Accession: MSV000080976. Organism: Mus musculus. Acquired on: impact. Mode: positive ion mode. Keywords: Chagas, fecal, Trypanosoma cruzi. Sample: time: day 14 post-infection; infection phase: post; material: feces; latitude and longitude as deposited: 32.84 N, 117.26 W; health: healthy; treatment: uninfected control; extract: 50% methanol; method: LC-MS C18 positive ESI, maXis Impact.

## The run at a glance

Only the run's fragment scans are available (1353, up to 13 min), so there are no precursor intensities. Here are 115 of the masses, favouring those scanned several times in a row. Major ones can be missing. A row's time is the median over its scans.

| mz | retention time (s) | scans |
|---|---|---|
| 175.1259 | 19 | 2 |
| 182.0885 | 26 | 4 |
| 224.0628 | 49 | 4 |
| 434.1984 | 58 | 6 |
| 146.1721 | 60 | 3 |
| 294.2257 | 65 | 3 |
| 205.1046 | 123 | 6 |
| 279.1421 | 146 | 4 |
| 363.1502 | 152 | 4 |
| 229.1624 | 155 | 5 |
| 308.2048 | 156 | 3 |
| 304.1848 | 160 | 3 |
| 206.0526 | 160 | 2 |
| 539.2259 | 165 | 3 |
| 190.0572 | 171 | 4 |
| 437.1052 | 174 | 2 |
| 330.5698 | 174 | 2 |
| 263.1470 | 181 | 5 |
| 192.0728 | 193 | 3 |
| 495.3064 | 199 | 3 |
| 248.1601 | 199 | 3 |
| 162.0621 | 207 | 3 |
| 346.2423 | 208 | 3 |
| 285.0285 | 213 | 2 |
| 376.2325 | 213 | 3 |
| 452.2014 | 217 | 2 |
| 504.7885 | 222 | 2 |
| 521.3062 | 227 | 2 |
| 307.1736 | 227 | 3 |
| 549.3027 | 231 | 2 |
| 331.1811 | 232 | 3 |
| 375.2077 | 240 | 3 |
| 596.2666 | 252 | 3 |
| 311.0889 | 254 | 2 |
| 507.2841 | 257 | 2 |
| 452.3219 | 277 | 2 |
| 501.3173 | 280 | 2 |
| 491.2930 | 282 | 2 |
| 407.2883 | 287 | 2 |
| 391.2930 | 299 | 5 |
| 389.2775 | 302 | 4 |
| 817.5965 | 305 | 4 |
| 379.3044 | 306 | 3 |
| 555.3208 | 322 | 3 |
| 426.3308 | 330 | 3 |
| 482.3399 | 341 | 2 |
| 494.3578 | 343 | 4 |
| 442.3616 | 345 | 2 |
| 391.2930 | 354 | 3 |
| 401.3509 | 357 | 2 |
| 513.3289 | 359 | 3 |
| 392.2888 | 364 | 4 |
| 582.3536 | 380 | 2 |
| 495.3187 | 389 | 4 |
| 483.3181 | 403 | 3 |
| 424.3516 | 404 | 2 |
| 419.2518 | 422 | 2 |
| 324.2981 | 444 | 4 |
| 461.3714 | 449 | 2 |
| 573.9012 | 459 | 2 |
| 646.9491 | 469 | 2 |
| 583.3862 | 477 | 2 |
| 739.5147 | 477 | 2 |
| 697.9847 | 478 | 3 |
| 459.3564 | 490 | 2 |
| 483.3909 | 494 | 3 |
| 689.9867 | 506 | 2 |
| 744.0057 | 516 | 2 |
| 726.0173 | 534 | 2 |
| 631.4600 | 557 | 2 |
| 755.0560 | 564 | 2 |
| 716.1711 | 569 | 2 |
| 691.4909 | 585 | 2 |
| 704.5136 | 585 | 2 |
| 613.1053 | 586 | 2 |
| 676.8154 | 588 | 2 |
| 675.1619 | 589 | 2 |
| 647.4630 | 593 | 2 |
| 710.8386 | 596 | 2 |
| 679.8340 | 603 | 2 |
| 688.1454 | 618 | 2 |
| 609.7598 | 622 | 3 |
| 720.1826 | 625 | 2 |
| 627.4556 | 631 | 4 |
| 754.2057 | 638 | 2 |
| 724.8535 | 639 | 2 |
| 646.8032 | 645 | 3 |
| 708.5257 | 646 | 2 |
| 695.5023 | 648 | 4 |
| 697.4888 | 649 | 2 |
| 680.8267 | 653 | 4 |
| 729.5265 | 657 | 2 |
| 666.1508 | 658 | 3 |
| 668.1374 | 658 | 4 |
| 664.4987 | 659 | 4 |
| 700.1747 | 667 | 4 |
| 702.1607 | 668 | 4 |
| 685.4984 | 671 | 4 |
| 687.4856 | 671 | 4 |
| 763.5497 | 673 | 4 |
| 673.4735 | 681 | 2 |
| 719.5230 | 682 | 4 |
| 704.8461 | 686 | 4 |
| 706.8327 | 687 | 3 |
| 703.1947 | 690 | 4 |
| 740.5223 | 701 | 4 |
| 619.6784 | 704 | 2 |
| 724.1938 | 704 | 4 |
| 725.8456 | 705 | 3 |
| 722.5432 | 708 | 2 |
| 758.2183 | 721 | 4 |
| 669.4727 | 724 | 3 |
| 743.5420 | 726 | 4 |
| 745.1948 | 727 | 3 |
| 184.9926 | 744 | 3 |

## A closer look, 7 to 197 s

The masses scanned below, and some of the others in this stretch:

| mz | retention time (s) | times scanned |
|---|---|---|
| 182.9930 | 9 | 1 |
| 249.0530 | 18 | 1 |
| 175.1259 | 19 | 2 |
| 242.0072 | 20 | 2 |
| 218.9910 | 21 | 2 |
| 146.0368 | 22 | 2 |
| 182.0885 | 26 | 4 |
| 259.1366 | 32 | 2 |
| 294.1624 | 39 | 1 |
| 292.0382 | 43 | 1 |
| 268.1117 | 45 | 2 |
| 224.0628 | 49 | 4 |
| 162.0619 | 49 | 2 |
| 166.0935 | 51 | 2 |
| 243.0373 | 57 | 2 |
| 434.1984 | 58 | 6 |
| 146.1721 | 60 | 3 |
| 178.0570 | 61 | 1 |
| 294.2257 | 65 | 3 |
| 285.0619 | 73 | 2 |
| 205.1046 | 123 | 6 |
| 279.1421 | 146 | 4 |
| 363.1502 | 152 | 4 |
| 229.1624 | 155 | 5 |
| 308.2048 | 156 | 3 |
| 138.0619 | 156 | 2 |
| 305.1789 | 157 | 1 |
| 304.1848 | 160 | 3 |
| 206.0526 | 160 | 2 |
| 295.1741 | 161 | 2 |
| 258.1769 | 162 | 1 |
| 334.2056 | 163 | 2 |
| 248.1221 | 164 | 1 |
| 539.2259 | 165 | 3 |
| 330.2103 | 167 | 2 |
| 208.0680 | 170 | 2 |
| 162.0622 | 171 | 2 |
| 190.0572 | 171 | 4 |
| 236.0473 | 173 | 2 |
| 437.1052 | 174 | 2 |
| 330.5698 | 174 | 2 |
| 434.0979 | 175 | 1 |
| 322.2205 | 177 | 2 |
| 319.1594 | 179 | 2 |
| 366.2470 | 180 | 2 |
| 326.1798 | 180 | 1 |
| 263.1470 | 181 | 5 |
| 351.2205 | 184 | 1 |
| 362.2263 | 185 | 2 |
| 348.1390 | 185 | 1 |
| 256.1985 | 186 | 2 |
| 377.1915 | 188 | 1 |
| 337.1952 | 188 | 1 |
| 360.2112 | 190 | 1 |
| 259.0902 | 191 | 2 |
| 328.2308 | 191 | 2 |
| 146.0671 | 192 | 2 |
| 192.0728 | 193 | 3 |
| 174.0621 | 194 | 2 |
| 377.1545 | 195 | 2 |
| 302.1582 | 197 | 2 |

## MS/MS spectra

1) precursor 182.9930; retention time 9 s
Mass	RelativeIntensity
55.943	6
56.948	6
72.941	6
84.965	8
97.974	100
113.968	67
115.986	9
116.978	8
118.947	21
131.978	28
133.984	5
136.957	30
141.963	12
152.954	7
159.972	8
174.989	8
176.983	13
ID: Reads as inorganic or metal-containing ion.

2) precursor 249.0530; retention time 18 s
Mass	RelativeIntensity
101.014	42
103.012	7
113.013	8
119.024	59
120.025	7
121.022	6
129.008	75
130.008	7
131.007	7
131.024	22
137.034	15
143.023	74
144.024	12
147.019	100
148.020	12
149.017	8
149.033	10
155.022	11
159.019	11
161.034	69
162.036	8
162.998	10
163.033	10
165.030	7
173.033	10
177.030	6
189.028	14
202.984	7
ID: Reads as calcium adduct ion (CaC11H14N2Cl+).

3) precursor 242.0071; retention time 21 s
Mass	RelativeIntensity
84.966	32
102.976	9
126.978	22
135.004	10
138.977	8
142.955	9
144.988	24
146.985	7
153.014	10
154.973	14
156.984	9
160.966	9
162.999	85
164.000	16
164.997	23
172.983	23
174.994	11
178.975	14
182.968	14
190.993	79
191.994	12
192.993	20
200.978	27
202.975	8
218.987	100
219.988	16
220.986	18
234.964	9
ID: Reads as inorganic or metal-containing ion.

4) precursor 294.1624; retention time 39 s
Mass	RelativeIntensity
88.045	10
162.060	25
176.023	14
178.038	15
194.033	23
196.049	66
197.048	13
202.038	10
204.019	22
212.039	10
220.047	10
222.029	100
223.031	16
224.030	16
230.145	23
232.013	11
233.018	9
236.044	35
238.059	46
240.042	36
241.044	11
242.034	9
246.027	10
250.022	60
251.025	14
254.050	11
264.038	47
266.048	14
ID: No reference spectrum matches. Formula: undetermined. Mass differences fit CH2O2 + H2O to 230.145.

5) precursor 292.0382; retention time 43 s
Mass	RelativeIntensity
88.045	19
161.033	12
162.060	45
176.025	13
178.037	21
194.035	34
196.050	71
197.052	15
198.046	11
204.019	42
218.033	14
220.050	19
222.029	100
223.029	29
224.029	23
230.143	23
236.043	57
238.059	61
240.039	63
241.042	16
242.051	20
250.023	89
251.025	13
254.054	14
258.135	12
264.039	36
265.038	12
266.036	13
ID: Reads as metal adduct ion.

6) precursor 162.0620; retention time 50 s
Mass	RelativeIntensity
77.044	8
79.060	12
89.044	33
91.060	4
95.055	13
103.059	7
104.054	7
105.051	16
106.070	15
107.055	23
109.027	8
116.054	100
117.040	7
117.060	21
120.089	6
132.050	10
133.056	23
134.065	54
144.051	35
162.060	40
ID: Ion C6H12NO2S+, likely [M+H]+ of C6H11NO2S; structure open.
Peak assignments: 162.060 = C6H12NO2S+ precursor | 134.065 = C5H12NOS+ loss of CO | 132.050 = C5H10NOS+ loss of CH2O | 116.054 = C5H10NS+ loss of CH2O2 | 106.070 = C4H12NS+ loss of C2O2 | 104.054 = C4H10NS+ loss of C2H2O2 | 103.059 = C5H11S+ loss of CHNO2 | 91.060 = C4H11S+ loss of C2HNO2 | 77.044 = C3H9S+ loss of C3H3NO2

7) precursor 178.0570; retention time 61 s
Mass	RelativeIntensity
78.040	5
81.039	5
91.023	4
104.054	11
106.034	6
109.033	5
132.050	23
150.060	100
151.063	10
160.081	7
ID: Ion C6H12NO3S+, likely [M+H]+ of C6H11NO3S; structure open.
Peak assignments: 150.060 = C5H12NO2S+ loss of CO | 132.050 = C5H10NOS+ loss of CH2O2 | 109.033 = C3H9O2S+ loss of C3H3NO | 106.034 = C3H8NOS+ loss of C3H4O2 | 104.054 = C4H10NS+ loss of C2H2O3 | 91.023 = C3H7OS+ loss of C3H5NO2
Candidates for C6H11NO3S [M+H]+, with the chance of each: N-formyl-l-methionine, CSCCC(NC=O)C(=O)O (0.12) | 2-acetamido-4-sulfanylbutanoic acid, CC(=O)NC(CCS)C(=O)O (0.07) | something else (0.81)

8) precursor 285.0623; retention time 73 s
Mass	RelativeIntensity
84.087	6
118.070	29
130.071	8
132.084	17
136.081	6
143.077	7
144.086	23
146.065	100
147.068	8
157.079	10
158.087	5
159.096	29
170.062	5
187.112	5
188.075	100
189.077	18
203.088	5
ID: Ion formula probably C11H14N2O5P+. This scan alone may not settle the call. Some main peaks are unassigned, so the spectrum may be mixed.

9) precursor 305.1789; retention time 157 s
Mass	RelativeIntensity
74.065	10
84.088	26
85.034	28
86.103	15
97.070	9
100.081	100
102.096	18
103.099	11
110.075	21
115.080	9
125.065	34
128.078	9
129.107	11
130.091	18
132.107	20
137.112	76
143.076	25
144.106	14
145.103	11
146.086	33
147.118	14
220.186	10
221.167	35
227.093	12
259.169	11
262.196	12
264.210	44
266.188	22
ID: Ion formula probably C14H26NO6+. What was isolated is the M+1 isotope of that ion.

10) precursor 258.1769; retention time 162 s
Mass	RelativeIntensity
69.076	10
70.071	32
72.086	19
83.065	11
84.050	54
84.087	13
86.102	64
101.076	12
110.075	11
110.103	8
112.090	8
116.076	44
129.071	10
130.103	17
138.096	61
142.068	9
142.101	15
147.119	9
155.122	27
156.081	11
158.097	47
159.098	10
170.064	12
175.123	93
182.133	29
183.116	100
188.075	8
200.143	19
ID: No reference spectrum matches. Formula: undetermined.

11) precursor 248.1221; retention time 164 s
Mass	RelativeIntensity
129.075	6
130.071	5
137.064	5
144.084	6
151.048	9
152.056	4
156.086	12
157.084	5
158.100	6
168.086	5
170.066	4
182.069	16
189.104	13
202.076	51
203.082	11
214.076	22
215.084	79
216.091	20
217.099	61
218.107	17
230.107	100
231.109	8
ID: Reads as metal adduct ion.

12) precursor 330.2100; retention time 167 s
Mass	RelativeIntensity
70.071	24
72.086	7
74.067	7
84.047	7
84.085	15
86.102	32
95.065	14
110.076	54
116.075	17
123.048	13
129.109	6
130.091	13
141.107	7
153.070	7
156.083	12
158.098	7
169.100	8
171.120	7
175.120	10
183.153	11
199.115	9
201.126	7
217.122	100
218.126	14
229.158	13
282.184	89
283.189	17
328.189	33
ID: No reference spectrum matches. Formula: undetermined. By mass alone: 158.098 C11H12N+, 156.083 C11H10N+.

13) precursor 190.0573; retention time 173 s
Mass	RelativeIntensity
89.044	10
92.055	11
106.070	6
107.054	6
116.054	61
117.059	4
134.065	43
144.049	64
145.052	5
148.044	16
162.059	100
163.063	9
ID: Reads as aluminium adduct ion (AlC10H11O2+).

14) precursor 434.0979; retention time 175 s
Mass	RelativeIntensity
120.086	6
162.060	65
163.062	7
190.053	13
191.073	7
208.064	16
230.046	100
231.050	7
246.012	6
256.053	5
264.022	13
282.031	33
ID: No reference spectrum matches. Ranked ion formulas (unconfirmed): C15H21N3O10P+, score 0.26.

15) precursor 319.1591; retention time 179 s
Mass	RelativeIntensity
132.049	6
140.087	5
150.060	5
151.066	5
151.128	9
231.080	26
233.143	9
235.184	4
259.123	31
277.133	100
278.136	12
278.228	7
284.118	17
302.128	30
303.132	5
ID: Reads as metal adduct ion.

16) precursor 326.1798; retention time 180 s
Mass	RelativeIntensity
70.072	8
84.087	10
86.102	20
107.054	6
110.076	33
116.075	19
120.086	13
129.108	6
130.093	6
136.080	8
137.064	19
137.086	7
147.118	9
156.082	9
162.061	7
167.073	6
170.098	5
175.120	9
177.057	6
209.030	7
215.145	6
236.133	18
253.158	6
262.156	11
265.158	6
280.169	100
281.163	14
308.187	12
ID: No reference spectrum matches. Formula: undetermined. By mass alone: 147.118 C11H15+.

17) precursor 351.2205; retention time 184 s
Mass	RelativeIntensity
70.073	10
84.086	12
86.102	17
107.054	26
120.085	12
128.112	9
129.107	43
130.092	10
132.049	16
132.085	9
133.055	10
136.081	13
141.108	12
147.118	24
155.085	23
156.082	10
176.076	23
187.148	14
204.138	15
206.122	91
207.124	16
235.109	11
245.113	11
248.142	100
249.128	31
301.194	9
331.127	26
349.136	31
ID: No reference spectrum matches. Formula: undetermined. By mass alone: 156.082 C11H10N+, 147.118 C11H15+.

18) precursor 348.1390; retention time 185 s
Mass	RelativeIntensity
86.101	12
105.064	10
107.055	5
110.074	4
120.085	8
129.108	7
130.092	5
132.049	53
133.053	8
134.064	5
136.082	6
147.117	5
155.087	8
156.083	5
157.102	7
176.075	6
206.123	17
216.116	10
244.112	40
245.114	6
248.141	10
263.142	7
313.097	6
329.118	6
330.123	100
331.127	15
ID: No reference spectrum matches. Formula: undetermined. By mass alone: 157.102 C12H13+, 156.083 C11H10N+, 155.087 C12H11+.

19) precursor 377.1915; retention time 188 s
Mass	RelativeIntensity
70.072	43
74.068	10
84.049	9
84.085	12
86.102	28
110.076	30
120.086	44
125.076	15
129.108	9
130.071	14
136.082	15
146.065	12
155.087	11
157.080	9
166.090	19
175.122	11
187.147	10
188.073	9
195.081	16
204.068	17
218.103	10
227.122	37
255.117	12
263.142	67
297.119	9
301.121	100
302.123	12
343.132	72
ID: Ion formula probably C16H29N2O8+. This scan alone may not settle the call. Some main peaks are unassigned, so the spectrum may be mixed.

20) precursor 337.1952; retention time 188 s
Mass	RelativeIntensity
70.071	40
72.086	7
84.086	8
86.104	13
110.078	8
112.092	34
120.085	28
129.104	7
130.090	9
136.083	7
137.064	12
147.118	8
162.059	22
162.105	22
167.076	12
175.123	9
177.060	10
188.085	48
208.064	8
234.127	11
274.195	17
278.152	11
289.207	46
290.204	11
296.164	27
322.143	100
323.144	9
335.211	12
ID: Reads as calcium adduct ion (CaC14H35NO3S+).

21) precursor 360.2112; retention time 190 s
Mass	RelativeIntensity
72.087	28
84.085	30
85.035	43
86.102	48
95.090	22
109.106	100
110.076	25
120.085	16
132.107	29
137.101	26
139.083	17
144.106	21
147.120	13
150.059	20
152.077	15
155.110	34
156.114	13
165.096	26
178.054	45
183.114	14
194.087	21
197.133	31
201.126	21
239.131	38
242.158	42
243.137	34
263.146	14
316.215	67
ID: Ion formula probably C16H30N3O6+. This scan alone may not settle the call. Some main peaks are unassigned, so the spectrum may be mixed.

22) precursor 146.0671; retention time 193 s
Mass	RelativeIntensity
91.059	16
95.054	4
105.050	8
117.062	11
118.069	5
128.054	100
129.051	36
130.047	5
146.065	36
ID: Ion C6H12NOS+, likely [M+H]+ of C6H11NOS; structure open.
Peak assignments: 146.065 = C6H12NOS+ precursor | 128.054 = C6H10NS+ loss of H2O | 118.069 = C5H12NS+ loss of CO | 91.059 = C4H11S+ loss of C2HNO

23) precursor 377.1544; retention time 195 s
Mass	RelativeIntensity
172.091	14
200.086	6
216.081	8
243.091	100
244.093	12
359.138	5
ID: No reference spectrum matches. Ranked ion formulas (unconfirmed): C19H25N2O4S+, score 0.48.

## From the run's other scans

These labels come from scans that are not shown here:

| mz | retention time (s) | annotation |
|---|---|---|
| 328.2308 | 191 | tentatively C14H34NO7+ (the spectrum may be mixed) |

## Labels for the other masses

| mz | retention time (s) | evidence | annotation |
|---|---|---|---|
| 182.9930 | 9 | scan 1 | probably an inorganic or metal-containing ion |
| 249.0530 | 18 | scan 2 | probably a calcium adduct ion |
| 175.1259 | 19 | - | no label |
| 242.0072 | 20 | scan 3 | probably an inorganic or metal-containing ion |
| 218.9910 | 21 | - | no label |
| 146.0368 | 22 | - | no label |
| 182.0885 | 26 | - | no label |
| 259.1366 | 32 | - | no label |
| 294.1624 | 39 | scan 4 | no label |
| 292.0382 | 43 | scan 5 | probably a metal adduct ion |
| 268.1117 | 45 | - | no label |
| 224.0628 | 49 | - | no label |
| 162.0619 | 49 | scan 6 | probably C6H11NO2S [M+H]+ |
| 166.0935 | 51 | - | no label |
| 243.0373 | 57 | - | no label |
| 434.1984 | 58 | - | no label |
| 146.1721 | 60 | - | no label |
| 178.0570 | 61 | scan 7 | probably C6H11NO3S [M+H]+ |
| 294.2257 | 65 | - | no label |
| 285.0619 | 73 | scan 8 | tentatively C11H14N2O5P+ (the spectrum may be mixed) |
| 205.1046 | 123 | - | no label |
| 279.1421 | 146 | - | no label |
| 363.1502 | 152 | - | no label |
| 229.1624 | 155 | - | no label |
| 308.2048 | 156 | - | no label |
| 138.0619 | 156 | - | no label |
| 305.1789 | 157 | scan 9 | perhaps an isotope peak of C14H26NO6+ |
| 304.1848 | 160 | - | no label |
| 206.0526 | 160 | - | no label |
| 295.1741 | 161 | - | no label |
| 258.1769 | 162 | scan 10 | no label |
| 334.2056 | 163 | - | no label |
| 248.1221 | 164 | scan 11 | probably a metal adduct ion |
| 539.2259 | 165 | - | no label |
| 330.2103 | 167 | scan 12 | no label |
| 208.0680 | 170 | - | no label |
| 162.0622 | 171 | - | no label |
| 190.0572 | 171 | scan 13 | probably an aluminium adduct ion |
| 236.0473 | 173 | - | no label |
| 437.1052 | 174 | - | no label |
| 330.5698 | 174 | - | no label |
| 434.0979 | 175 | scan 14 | no label |
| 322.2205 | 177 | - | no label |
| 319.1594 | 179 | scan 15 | probably a metal adduct ion |
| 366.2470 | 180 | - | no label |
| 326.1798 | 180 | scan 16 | no label |
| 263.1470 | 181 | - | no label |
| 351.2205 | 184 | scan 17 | no label |
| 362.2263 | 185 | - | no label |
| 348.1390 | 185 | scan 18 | no label |
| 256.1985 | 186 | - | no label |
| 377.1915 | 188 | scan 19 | tentatively C16H29N2O8+ (the spectrum may be mixed) |
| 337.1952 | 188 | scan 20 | probably a calcium adduct ion |
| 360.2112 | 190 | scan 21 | tentatively C16H30N3O6+ (the spectrum may be mixed) |
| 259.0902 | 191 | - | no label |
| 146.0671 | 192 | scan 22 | probably C6H11NOS [M+H]+ |
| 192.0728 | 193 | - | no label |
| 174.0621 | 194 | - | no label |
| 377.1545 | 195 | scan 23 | no label |
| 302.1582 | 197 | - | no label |